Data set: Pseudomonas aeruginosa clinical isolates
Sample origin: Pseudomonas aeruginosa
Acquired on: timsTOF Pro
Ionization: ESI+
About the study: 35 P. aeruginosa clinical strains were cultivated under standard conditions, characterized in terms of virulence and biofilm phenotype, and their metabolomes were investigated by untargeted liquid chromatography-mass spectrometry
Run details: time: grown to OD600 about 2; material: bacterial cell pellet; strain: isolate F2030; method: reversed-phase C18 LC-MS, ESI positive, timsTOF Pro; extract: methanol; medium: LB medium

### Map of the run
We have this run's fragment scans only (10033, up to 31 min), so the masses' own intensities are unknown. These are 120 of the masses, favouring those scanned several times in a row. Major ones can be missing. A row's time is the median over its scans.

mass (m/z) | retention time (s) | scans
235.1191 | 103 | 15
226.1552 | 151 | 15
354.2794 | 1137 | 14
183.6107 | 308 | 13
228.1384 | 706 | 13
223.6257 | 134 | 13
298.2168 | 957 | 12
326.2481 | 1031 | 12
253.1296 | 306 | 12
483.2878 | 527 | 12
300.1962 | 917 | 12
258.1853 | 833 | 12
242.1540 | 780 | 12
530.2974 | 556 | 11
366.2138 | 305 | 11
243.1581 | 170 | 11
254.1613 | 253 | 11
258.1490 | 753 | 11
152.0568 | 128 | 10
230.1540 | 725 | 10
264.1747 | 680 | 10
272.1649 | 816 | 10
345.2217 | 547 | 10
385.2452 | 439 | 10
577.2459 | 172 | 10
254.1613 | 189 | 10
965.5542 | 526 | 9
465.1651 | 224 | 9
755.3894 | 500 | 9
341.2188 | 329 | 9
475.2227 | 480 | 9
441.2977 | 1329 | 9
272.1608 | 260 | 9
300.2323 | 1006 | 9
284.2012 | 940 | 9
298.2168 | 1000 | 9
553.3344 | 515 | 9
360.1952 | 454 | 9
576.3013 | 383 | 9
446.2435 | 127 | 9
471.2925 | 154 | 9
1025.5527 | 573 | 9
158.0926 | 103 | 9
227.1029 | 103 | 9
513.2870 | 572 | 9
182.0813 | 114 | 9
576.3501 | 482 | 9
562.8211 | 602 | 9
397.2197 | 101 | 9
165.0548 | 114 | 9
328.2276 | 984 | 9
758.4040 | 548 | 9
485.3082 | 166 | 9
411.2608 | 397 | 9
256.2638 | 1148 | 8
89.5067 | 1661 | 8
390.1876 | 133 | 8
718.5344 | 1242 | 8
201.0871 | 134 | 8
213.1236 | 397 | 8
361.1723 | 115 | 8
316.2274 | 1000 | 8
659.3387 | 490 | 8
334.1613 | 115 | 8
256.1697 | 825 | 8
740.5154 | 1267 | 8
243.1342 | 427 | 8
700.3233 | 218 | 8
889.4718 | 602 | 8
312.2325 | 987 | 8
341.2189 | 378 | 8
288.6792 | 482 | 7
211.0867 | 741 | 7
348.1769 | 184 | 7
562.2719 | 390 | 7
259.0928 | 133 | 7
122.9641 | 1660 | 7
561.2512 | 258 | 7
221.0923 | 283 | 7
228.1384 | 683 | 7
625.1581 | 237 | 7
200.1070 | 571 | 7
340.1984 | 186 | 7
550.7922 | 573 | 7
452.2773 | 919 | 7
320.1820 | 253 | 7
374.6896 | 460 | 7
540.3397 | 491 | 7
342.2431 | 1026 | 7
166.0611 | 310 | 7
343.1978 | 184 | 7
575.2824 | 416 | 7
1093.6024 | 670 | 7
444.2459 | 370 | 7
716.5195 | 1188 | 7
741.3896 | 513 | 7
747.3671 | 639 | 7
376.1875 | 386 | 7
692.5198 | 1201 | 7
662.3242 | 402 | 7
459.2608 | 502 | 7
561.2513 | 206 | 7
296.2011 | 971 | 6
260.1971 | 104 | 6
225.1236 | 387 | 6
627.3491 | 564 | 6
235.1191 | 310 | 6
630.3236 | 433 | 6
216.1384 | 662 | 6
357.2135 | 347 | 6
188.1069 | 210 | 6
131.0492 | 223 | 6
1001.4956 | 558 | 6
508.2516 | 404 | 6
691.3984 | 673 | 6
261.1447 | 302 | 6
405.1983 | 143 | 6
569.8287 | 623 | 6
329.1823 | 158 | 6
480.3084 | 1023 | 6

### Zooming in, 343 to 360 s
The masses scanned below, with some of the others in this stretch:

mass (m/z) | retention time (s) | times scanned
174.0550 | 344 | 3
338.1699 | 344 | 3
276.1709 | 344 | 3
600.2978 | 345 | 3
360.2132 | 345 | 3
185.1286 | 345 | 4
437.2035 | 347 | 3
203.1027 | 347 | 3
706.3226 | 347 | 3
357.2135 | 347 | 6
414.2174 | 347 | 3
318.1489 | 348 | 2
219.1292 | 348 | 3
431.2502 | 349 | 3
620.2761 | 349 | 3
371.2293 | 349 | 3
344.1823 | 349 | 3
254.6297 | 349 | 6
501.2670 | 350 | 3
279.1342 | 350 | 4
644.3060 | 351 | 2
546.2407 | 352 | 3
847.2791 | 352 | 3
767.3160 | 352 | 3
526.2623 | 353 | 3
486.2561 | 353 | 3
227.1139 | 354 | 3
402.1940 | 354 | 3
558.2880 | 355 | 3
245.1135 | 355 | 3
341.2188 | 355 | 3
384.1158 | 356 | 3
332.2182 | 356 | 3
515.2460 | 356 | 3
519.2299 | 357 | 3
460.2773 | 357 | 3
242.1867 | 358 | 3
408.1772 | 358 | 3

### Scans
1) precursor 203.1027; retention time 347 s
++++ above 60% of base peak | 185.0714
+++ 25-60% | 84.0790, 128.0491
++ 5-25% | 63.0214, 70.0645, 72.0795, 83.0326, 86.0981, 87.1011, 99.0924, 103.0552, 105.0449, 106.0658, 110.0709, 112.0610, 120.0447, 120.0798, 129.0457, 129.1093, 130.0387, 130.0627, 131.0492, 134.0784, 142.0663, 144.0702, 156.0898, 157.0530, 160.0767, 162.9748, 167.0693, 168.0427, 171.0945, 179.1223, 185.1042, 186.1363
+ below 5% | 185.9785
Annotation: Ion formula probably C8H15N2O4+. A better scan would help confirm this.

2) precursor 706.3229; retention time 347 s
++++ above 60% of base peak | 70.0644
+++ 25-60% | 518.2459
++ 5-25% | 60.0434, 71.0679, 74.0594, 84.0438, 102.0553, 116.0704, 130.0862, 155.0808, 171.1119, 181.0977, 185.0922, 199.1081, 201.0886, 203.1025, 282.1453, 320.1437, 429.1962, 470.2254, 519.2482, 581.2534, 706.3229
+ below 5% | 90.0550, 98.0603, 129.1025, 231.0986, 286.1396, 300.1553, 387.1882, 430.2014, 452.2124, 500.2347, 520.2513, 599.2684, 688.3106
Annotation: Low-mass fragments fit 130.0862 C6H12NO2+, 116.0704 C5H10NO2+, 102.0553 C4H8NO2+.

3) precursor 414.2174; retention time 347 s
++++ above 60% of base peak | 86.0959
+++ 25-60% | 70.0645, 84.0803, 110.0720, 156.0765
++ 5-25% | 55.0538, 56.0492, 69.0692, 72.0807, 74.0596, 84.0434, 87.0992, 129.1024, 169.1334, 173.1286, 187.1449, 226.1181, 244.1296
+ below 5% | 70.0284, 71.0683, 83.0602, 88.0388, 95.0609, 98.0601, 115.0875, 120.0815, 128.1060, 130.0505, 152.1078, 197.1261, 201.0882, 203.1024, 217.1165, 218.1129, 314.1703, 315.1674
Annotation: Low-mass fragments fit 156.0765 C6H10N3O2+, 129.1024 C6H13N2O+, 86.0959 C5H12N+, 84.0803 C5H10N+, 72.0807 C4H10N+.

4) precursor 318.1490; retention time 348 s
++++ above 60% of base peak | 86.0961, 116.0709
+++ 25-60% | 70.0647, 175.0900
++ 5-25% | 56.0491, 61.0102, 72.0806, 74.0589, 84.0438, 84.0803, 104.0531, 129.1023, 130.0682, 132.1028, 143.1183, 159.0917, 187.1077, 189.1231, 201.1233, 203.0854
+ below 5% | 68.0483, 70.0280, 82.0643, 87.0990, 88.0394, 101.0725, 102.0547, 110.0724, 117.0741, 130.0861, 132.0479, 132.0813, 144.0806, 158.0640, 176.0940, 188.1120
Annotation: [M+H]+ of C13H23N3O4S; a weak lead is Met-Ala-Pro, CSCCC(N)C(=O)NC(C)C(=O)N1CCCC1C(=O)O or something close to it.

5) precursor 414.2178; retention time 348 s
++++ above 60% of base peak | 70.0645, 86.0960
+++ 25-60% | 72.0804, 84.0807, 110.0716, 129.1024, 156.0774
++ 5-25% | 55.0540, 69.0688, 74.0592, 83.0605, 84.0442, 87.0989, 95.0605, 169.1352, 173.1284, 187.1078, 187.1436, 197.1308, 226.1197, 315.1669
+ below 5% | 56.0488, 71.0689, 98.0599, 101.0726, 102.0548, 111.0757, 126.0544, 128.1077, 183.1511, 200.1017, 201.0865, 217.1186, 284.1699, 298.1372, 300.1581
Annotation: Low-mass fragments fit 129.1024 C6H13N2O+, 110.0716 C5H8N3+, 86.0960 C5H12N+, 84.0807 C5H10N+, 70.0645 C4H8N+.

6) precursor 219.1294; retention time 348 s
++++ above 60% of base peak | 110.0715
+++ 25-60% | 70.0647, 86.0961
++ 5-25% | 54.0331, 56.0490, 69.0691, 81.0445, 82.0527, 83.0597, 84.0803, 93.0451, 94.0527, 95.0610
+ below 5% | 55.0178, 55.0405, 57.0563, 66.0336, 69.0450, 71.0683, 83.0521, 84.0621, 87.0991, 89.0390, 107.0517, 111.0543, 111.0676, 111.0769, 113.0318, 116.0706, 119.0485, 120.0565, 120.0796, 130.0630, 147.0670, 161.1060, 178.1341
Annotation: Unassigned.

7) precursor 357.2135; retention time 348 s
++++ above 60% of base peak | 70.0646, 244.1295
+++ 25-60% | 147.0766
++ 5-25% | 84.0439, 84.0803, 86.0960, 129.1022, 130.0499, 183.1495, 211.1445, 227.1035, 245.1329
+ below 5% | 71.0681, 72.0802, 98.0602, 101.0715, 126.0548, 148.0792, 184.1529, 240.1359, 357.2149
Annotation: Fragment formulas: 244.1295 C10H18N3O4+, 183.1495 C10H19N2O+, 147.0766 C5H11N2O3+, 129.1022 C6H13N2O+, 86.0960 C5H12N+, 70.0646 C4H8N+. [M+H]+ of C16H28N4O5; a weak lead is Ile-Pro-Gln, CCC(C)C(N)C(=O)N1CCCC1C(=O)NC(CCC(N)=O)C(=O)O or something close to it.
Possible structures for C16H28N4O5 [M+H]+ (probability): Ile-Pro-Gln, CCC(C)C(N)C(=O)N1CCCC1C(=O)NC(CCC(N)=O)C(=O)O: 0.38; Leu-Pro-Gln, CC(C)CC(N)C(=O)N1CCCC1C(=O)NC(CCC(N)=O)C(=O)O: 0.20; something else: 0.42

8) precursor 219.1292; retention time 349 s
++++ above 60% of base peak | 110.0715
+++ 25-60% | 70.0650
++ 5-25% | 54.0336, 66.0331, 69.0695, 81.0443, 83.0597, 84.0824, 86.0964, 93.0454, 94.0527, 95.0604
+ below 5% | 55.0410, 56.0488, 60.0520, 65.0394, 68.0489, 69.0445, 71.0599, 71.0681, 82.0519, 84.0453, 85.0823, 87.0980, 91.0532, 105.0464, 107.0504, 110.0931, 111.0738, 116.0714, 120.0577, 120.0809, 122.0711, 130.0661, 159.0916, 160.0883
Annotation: Low-mass fragments fit 86.0964 C5H12N+, 70.0650 C4H8N+.

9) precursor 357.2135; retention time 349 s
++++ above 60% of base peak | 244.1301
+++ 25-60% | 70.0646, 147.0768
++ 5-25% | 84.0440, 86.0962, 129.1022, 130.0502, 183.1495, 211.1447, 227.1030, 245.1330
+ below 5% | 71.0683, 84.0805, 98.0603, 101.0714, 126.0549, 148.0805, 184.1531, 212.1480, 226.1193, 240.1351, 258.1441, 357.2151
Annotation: [M+H]+ of C16H28N4O5; a weak lead is Ile-Pro-Gln, CCC(C)C(N)C(=O)N1CCCC1C(=O)NC(CCC(N)=O)C(=O)O or something close to it.
Possible structures for C16H28N4O5 [M+H]+ (probability): Ile-Pro-Gln, CCC(C)C(N)C(=O)N1CCCC1C(=O)NC(CCC(N)=O)C(=O)O: 0.38; Leu-Pro-Gln, CC(C)CC(N)C(=O)N1CCCC1C(=O)NC(CCC(N)=O)C(=O)O: 0.20; something else: 0.42

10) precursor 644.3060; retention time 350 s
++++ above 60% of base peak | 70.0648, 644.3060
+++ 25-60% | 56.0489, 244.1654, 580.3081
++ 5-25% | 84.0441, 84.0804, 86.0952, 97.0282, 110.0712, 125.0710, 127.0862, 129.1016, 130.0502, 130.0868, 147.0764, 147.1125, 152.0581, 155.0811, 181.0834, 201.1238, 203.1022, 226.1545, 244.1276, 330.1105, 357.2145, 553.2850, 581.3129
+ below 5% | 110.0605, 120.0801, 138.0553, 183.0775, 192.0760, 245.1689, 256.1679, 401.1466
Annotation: Assigned product ions: 580.3081 C26H42N7O8+, 244.1654 C11H22N3O3+, 147.1125 C6H15N2O2+, 84.0804 C5H10N+, 70.0648 C4H8N+, 56.0489 C3H6N+. Ion formula probably C27H46N7O9S+.

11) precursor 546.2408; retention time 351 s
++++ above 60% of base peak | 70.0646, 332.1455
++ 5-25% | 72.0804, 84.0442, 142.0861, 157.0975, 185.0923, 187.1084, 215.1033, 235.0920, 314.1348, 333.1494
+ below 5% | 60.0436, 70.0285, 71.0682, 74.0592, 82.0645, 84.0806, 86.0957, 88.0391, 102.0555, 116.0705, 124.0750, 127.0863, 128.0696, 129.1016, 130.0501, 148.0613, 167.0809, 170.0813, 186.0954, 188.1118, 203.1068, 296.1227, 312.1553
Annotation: Likely formula C22H35N5O11 ([M+H]+, ion C22H36N5O11+). Class: Polypeptides. A better scan would help confirm this.
Possible structures for C22H35N5O11 [M+H]+ (probability): CC(C)C(NC(=O)C(N)CC(=O)O)C(=O)N1CCCC1C(=O)NC(CO)C(=O)NC(CCC(=O)O)C(=O)O (in silico): 0.19; something else: 0.81

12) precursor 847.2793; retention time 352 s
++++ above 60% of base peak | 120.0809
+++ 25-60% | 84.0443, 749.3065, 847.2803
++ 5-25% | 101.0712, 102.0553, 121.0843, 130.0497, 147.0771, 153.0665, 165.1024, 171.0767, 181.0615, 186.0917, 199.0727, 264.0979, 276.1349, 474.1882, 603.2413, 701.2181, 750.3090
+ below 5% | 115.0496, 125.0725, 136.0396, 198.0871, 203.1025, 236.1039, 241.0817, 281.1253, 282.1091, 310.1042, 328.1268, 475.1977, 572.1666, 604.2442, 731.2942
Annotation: Low-mass fragments fit 153.0665 C7H9N2O2+, 130.0497 C5H8NO3+, 120.0809 C8H10N+, 102.0553 C4H8NO2+, 84.0443 C4H6NO+.

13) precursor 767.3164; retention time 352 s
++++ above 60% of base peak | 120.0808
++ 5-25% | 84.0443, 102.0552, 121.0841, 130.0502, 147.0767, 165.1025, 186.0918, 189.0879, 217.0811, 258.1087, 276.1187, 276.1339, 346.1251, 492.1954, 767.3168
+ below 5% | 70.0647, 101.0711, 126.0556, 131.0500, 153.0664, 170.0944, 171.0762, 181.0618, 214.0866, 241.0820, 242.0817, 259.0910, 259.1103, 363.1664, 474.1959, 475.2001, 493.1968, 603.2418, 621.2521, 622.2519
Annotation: Low-mass fragments fit 165.1025 C9H13N2O+, 147.0767 C5H11N2O3+, 130.0502 C5H8NO3+, 120.0808 C8H10N+, 84.0443 C4H6NO+.

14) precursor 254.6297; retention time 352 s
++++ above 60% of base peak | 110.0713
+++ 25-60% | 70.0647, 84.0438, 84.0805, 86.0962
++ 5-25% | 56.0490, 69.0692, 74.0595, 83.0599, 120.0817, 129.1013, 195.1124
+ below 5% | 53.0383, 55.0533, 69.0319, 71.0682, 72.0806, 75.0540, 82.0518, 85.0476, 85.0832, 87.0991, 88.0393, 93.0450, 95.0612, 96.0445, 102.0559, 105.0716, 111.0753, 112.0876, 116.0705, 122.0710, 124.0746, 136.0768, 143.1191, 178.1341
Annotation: Unknown.

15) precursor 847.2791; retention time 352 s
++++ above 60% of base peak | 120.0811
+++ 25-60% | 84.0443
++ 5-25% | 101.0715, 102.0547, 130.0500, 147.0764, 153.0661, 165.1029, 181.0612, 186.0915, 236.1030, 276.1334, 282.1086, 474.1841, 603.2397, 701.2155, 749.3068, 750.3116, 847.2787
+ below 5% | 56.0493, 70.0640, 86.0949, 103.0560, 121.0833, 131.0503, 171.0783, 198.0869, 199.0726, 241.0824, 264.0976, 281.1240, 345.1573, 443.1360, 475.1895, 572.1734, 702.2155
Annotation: Low-mass fragments fit 153.0661 C7H9N2O2+, 130.0500 C5H8NO3+, 120.0811 C8H10N+, 101.0715 C4H9N2O+, 84.0443 C4H6NO+.

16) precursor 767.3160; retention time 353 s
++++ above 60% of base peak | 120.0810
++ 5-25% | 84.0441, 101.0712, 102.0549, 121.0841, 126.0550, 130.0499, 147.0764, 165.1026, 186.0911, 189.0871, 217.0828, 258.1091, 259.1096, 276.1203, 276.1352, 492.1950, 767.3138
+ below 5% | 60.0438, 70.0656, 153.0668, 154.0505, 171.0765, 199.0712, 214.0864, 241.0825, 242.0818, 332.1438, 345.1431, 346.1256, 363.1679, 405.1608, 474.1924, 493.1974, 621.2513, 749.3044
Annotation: Low-mass fragments fit 165.1026 C9H13N2O+, 147.0764 C5H11N2O3+, 130.0499 C5H8NO3+, 120.0810 C8H10N+, 84.0441 C4H6NO+.

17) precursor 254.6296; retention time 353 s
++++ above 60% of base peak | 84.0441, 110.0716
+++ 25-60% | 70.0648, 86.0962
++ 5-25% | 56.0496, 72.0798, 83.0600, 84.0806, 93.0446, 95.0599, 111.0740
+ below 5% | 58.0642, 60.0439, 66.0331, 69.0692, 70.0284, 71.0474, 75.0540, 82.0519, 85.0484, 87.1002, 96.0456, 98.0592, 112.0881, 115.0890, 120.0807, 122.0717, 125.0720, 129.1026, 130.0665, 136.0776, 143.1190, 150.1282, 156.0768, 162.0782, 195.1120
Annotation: Unknown.

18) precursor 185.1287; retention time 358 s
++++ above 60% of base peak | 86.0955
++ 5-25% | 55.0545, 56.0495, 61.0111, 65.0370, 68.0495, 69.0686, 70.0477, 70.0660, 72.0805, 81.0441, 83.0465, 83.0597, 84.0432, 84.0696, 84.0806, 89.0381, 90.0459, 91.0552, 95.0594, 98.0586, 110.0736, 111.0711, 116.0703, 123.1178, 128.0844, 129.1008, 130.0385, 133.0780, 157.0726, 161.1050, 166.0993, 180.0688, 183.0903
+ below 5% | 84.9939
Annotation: The ion is C9H17N2O2+. Class: Carboxylic acids and derivatives.

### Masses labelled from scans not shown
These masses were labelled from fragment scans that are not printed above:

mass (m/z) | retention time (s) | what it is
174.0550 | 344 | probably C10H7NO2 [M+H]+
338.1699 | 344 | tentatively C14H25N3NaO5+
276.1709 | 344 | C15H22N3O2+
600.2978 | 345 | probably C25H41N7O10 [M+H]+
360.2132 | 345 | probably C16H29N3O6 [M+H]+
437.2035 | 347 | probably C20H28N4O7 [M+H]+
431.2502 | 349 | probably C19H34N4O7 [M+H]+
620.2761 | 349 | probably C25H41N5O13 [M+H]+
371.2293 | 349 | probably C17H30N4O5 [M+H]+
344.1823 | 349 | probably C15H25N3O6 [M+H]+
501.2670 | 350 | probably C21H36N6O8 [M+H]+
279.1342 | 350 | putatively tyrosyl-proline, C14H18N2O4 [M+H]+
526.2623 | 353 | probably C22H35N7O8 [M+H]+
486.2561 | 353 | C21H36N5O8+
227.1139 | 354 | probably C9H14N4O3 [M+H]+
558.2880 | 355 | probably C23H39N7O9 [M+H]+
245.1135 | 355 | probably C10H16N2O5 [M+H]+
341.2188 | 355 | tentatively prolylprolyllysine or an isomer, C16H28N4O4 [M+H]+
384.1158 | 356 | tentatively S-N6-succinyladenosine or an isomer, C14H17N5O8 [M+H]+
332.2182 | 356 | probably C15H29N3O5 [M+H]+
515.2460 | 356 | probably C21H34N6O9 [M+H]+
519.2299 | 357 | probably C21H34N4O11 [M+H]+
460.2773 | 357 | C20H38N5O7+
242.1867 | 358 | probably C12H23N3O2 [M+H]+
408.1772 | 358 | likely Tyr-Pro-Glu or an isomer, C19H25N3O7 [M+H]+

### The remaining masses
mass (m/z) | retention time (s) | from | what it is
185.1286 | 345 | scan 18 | C9H17N2O2+
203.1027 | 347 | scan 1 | tentatively C8H15N2O4+
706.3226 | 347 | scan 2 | unassigned
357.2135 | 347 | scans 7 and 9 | tentatively Ile-Pro-Gln or an isomer, C16H28N4O5 [M+H]+
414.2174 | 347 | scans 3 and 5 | unassigned
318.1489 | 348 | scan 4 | tentatively Met-Ala-Pro or an isomer, C13H23N3O4S [M+H]+
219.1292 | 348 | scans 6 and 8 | unassigned
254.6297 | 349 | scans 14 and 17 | unassigned
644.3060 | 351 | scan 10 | tentatively C27H46N7O9S+
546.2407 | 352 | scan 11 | probably C22H35N5O11 [M+H]+
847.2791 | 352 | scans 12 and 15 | unassigned
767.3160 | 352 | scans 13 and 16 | unassigned
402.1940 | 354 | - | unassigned